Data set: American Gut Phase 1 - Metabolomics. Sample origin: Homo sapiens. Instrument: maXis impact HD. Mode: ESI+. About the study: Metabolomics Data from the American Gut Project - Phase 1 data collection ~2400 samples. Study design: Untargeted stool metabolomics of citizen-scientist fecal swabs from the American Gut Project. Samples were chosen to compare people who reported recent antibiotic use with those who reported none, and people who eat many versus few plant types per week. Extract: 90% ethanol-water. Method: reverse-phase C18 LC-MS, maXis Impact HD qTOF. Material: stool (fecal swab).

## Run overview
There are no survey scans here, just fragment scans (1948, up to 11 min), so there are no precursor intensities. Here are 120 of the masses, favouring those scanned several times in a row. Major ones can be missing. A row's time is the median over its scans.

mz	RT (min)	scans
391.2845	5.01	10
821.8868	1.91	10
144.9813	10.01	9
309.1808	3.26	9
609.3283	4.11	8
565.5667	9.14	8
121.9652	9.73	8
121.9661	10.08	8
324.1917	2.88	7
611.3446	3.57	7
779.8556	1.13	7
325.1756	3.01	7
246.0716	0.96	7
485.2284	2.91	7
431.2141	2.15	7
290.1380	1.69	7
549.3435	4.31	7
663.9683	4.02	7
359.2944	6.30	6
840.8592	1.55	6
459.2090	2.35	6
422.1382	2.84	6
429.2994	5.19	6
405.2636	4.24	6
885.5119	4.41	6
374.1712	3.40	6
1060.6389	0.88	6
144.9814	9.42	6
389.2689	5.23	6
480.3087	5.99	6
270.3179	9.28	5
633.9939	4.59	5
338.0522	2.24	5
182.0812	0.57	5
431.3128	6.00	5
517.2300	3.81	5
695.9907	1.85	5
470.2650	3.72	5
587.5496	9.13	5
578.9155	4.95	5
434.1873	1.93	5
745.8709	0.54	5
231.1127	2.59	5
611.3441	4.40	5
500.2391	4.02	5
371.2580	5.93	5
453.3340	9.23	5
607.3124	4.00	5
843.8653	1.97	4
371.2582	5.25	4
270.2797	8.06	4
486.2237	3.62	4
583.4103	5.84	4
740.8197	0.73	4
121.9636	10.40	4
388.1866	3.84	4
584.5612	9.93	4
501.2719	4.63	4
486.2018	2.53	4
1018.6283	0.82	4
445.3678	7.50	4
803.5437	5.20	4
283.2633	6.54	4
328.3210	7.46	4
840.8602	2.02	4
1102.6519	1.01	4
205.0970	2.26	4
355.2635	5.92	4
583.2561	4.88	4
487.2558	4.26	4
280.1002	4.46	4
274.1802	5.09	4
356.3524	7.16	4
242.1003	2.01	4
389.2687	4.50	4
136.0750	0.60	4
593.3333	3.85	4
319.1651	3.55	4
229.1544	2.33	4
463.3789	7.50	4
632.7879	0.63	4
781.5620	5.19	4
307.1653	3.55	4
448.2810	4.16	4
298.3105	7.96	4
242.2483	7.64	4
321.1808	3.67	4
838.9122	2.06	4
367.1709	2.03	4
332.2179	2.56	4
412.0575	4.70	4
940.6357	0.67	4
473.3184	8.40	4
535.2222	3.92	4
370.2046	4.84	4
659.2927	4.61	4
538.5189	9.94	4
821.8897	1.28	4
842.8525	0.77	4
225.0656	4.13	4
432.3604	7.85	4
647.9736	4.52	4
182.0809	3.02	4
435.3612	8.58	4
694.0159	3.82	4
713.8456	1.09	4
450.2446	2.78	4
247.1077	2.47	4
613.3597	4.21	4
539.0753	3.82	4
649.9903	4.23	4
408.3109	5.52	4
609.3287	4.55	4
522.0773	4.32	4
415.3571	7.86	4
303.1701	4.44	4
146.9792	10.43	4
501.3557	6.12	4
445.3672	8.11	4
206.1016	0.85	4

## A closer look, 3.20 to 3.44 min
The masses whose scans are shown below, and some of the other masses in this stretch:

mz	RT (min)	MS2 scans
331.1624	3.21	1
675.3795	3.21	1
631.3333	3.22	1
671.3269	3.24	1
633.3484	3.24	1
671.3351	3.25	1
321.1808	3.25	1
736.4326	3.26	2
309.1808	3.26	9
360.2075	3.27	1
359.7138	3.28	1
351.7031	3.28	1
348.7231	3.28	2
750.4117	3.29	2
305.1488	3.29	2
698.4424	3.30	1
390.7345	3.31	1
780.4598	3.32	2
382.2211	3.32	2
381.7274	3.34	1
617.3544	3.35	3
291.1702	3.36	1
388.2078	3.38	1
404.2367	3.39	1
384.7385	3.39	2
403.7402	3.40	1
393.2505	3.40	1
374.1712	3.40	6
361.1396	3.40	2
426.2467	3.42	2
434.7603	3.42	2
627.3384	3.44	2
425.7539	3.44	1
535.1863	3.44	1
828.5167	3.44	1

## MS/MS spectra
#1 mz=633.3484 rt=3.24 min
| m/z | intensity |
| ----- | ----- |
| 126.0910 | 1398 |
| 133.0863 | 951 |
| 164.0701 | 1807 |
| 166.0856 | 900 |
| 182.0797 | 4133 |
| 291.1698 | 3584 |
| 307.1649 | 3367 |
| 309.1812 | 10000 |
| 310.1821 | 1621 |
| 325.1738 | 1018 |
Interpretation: By mass alone: 133.0863 C6H13O3+, 126.0910 C7H12NO+.

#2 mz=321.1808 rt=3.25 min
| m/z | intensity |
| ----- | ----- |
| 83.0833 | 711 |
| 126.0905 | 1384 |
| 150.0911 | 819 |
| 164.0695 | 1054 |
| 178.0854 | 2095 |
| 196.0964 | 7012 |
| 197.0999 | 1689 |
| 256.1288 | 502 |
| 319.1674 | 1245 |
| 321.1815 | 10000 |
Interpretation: Likely formula C17H24N2O4 ([M+H]+, ion C17H25N2O4+). (p = 0.80).
Peak assignments: m/z 321.1815 precursor; m/z 196.0964 C10H14NO3+; m/z 178.0854 C10H12NO2+; m/z 164.0695 C9H10NO2+; m/z 150.0911 C9H12NO+; m/z 126.0905 C7H12NO+

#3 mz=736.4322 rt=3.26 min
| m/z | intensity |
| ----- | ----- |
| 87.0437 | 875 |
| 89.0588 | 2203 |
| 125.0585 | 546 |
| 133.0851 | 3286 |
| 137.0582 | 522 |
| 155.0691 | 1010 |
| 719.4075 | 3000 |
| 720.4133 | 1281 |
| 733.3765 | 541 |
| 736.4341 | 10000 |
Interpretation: Tentative composition C32H66NO17+. (p = 0.56).
Peak assignments: m/z 736.4341 precursor; m/z 155.0691 C8H11O3+; m/z 133.0851 C6H13O3+; m/z 125.0585 C7H9O2+; m/z 89.0588 C4H9O2+; m/z 87.0437 C4H7O2+

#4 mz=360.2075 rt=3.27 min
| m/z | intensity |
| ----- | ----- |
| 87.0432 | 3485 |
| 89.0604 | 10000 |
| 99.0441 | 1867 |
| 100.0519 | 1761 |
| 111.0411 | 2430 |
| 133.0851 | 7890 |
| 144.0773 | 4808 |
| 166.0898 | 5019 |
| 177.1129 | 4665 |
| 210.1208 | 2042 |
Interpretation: By mass alone: 99.0441 C5H7O2+, 87.0432 C4H7O2+.

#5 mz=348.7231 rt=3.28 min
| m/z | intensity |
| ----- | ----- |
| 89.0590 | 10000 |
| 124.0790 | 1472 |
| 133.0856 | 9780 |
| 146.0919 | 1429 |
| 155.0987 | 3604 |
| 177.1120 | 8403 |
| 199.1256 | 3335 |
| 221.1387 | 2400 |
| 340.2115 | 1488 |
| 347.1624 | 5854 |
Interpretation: By mass alone: 146.0919 C5H12N3O2+, 133.0856 C6H13O3+, 89.0590 C4H9O2+.

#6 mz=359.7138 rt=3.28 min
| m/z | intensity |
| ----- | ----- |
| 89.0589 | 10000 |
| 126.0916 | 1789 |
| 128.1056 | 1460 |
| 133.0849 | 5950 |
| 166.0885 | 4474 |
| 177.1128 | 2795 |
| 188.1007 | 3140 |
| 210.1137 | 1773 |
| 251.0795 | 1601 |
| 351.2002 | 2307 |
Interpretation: By mass alone: 126.0916 C7H12NO+, 89.0589 C4H9O2+.

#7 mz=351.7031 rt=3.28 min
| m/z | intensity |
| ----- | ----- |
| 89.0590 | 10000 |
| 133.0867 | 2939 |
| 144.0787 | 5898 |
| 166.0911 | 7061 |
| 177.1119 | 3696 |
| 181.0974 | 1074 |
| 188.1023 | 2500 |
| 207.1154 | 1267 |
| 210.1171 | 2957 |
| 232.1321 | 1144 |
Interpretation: By mass alone: 89.0590 C4H9O2+.

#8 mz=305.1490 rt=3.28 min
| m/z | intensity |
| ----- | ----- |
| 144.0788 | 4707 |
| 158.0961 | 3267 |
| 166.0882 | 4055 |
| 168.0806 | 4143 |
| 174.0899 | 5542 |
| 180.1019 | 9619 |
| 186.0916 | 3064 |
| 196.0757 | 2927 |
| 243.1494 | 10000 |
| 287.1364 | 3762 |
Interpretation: Tentative composition C16H21N2O4+. (p = 0.76).
Peak assignments: m/z 243.1494 C15H19N2O+; m/z 196.0757 C13H10NO+; m/z 186.0916 C12H12NO+; m/z 180.1019 C10H14NO2+; m/z 174.0899 C11H12NO+; m/z 168.0806 C12H10N+; m/z 158.0961 C11H12N+

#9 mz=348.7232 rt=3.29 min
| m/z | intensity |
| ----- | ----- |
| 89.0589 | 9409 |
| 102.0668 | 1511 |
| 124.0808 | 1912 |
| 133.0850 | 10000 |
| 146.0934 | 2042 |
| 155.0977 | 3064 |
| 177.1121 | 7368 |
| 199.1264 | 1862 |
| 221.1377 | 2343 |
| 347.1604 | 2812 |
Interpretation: By mass alone: 89.0589 C4H9O2+.

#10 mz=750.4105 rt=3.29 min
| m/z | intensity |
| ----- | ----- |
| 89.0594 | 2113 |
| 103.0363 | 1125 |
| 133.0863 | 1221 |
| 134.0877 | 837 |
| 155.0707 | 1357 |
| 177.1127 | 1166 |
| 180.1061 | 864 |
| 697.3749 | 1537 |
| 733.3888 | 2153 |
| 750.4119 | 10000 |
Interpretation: By mass alone: 133.0863 C6H13O3+, 89.0594 C4H9O2+.

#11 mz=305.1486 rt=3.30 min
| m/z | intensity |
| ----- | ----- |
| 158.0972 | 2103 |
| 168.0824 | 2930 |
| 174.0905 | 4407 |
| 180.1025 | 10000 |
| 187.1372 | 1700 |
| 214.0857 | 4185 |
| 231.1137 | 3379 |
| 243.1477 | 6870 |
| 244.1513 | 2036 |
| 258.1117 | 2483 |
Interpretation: Tentative composition C16H21N2O4+. This scan alone may not settle the call.

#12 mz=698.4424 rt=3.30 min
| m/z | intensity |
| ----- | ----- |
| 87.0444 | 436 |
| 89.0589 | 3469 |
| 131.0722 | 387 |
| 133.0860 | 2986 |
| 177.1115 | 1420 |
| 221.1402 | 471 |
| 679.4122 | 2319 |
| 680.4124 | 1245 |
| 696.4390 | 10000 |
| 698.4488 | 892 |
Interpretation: By mass alone: 133.0860 C6H13O3+, 89.0589 C4H9O2+.

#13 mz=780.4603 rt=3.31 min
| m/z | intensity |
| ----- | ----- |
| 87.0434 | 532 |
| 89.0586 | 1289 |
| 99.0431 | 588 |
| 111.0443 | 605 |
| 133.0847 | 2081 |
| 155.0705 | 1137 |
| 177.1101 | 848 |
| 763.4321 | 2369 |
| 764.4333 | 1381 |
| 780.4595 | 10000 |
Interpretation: Neutral losses: NH3 to 763.4321. By mass alone: 155.0705 C8H11O3+, 111.0443 C6H7O2+, 87.0434 C4H7O2+.

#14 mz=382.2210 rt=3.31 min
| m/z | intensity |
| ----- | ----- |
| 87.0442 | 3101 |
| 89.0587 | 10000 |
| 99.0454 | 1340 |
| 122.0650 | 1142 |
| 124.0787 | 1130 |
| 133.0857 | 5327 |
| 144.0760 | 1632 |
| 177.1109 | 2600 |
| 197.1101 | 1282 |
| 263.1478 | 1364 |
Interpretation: Tentative composition C20H32NO6+. This scan alone may not settle the call. (p = 0.78).
Peak assignments: m/z 263.1478 C12H23O6+; m/z 177.1109 C8H17O4+; m/z 133.0857 C6H13O3+; m/z 89.0587 C4H9O2+; m/z 87.0442 C4H7O2+

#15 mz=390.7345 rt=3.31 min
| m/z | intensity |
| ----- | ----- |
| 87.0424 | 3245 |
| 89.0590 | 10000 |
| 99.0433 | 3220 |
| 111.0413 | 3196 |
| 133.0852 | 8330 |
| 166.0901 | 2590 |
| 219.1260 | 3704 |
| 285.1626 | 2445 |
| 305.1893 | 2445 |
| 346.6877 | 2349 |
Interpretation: By mass alone: 89.0590 C4H9O2+.

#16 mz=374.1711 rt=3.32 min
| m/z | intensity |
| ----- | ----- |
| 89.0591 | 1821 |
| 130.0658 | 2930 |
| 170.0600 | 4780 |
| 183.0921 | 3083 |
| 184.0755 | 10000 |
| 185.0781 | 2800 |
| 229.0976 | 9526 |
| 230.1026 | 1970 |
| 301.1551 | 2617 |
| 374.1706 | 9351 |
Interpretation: By mass alone: 89.0591 C4H9O2+.

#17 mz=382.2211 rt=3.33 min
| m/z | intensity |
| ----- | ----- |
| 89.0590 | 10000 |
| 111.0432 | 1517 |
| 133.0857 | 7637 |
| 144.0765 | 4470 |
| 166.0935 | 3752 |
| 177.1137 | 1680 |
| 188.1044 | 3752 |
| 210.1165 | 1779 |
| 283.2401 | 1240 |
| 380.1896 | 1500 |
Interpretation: Tentative composition C20H32NO6+. This scan alone may not settle the call. (p = 0.78).
Peak assignments: m/z 177.1137 C11H15NO+•; m/z 133.0857 C6H13O3+; m/z 111.0432 C6H7O2+; m/z 89.0590 C4H9O2+

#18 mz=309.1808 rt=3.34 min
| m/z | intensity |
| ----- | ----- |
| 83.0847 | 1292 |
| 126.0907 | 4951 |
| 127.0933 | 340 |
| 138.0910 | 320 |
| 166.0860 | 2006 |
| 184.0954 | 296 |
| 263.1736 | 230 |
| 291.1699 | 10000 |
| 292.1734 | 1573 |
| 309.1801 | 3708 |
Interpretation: Tentative composition C16H25N2O4+. This scan alone may not settle the call. (p = 0.86).
Peak assignments: m/z 309.1801 precursor; m/z 291.1699 C16H23N2O3+; m/z 166.0860 C9H12NO2+; m/z 126.0907 C7H12NO+; m/z 83.0847 C6H11+

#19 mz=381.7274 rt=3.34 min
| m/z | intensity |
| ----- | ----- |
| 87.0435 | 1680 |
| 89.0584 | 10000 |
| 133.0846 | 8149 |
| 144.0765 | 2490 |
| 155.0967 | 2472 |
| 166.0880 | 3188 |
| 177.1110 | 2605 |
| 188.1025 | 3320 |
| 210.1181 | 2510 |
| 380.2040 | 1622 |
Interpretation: By mass alone: 144.0765 C5H10N3O2+, 87.0435 C4H7O2+.

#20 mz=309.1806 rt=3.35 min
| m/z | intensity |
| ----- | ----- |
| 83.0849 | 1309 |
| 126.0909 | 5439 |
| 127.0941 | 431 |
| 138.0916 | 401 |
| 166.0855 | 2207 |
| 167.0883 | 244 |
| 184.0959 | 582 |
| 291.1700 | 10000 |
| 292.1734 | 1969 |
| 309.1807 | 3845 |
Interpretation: Tentative composition C16H25N2O4+. This scan alone may not settle the call. (p = 0.86).
Peak assignments: m/z 309.1807 precursor; m/z 291.1700 C16H23N2O3+; m/z 184.0959 C9H14NO3+; m/z 166.0855 C9H12NO2+; m/z 138.0916 C8H12NO+; m/z 126.0909 C7H12NO+; m/z 83.0849 C6H11+

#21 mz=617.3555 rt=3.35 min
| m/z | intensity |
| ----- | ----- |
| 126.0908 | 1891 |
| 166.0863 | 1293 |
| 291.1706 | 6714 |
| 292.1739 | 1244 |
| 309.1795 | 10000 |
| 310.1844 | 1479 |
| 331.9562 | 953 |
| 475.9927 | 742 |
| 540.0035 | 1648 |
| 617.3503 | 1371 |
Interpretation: The ion at 309.1795 would be the monomer if this is a proton-bound dimer. By mass alone: 166.0863 C9H12NO2+, 126.0908 C7H12NO+.

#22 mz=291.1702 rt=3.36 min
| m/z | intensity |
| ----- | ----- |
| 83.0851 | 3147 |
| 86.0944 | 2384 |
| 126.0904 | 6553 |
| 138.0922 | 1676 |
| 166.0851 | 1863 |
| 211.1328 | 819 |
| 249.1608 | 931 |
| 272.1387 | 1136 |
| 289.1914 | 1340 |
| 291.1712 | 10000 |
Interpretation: Likely formula C16H22N2O3 ([M+H]+, ion C16H23N2O3+). (p = 0.86).
Peak assignments: m/z 291.1712 precursor; m/z 211.1328 C12H19O3+; m/z 166.0851 C9H12NO2+; m/z 126.0904 C7H12NO+; m/z 83.0851 C6H11+

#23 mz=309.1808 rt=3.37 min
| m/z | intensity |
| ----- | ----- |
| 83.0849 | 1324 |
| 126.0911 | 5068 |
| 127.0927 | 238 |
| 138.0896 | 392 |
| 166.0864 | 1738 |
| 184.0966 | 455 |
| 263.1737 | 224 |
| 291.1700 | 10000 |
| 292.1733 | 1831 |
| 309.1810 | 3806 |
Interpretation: Tentative composition C16H25N2O4+. This scan alone may not settle the call. (p = 0.86).
Peak assignments: m/z 309.1810 precursor; m/z 291.1700 C16H23N2O3+; m/z 184.0966 C9H14NO3+; m/z 166.0864 C9H12NO2+; m/z 126.0911 C7H12NO+; m/z 83.0849 C6H11+

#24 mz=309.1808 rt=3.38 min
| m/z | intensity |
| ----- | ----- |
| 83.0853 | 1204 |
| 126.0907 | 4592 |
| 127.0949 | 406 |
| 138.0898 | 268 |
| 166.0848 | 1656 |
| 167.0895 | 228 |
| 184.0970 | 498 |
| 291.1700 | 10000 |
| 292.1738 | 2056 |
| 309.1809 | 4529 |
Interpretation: Tentative composition C16H25N2O4+. This scan alone may not settle the call. (p = 0.86).
Peak assignments: m/z 309.1809 precursor; m/z 291.1700 C16H23N2O3+; m/z 184.0970 C9H14NO3+; m/z 166.0848 C9H12NO2+; m/z 126.0907 C7H12NO+; m/z 83.0853 C6H11+

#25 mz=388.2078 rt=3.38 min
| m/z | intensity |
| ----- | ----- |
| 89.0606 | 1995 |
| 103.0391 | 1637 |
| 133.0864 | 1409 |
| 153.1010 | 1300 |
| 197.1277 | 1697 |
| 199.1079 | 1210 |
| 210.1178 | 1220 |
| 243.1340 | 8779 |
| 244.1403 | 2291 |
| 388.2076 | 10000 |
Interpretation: By mass alone: 103.0391 C4H7O3+. Ranked ion formulas (unconfirmed): C17H30N3O7+ 0.18.

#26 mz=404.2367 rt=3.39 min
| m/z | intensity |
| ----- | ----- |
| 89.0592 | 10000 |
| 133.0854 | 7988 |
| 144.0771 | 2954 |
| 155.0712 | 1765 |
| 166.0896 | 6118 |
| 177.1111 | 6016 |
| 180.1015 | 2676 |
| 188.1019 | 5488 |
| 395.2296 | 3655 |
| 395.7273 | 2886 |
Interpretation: By mass alone: 133.0854 C6H13O3+, 89.0592 C4H9O2+.

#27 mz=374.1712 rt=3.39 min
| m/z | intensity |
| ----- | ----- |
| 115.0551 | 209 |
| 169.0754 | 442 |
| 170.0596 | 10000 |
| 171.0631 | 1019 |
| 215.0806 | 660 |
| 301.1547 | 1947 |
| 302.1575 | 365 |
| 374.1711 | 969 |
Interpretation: Likely formula C19H23N3O5 ([M+H]+, ion C19H24N3O5+). (p = 0.72).
Peak assignments: m/z 374.1711 precursor; m/z 301.1547 C17H21N2O3+; m/z 215.0806 C12H11N2O2+; m/z 170.0596 C11H8NO+; m/z 169.0754 C11H9N2+

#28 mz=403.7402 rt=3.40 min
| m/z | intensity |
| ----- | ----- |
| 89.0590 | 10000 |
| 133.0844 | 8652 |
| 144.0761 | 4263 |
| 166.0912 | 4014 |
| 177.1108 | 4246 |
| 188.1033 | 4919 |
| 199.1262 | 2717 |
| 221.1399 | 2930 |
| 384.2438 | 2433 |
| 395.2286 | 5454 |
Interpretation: By mass alone: 144.0761 C5H10N3O2+, 89.0590 C4H9O2+.

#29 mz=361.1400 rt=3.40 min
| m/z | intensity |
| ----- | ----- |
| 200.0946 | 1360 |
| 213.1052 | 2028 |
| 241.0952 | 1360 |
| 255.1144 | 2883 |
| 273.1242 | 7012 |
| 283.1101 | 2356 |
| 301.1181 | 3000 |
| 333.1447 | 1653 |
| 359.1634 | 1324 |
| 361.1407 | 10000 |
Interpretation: Neutral losses: CO to 333.1447, C2H4O2 to 301.1181.

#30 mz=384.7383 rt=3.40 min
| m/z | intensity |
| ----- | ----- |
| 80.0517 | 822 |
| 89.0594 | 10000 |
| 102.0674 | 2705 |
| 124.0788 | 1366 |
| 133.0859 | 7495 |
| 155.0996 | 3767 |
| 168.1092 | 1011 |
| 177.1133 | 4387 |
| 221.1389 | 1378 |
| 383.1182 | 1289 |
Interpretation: By mass alone: 133.0859 C6H13O3+, 89.0594 C4H9O2+.

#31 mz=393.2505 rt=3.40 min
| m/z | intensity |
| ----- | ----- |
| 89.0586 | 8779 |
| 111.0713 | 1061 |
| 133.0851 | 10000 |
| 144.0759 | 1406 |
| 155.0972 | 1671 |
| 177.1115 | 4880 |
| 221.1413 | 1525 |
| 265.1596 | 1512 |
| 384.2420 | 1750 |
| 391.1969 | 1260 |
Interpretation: By mass alone: 144.0759 C5H10N3O2+.

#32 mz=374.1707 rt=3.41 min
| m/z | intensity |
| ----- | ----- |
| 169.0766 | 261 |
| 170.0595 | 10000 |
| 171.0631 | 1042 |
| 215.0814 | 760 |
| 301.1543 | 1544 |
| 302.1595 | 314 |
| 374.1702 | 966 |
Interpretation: Likely formula C19H23N3O5 ([M+H]+, ion C19H24N3O5+). (p = 0.72).
Peak assignments: m/z 374.1702 precursor; m/z 301.1543 C17H21N2O3+; m/z 215.0814 C12H11N2O2+; m/z 170.0595 C11H8NO+

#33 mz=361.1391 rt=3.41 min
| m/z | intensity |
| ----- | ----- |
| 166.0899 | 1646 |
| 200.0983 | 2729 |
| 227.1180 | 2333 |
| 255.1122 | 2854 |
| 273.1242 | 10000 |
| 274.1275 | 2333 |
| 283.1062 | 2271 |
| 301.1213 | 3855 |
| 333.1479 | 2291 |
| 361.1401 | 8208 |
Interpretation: Tentative composition C18H21N2O6+.

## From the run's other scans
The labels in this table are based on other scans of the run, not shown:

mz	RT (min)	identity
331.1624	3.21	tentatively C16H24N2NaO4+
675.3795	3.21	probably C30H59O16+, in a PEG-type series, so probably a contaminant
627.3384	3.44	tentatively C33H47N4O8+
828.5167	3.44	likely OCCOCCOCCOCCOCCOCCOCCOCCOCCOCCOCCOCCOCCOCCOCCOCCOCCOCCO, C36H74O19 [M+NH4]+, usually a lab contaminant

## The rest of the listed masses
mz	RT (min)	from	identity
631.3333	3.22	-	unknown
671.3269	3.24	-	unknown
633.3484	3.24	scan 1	unknown
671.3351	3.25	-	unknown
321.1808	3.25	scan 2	probably C17H24N2O4 [M+H]+
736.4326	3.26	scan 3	tentatively C32H66NO17+
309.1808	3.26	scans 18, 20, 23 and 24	tentatively C16H25N2O4+
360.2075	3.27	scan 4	unknown
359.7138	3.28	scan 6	unknown
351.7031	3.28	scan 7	unknown
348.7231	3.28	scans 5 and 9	unknown
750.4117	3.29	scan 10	unknown
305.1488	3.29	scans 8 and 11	tentatively C16H21N2O4+
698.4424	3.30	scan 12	unknown
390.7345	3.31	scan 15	unknown
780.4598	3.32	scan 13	unknown
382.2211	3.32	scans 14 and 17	tentatively C20H32NO6+
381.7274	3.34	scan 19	unknown
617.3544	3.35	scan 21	unknown
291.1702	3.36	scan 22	probably C16H22N2O3 [M+H]+
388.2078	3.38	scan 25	unknown
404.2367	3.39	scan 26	unknown
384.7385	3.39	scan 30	unknown
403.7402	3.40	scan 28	unknown
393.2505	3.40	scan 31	unknown
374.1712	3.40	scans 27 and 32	probably C19H23N3O5 [M+H]+
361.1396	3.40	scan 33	tentatively C18H21N2O6+
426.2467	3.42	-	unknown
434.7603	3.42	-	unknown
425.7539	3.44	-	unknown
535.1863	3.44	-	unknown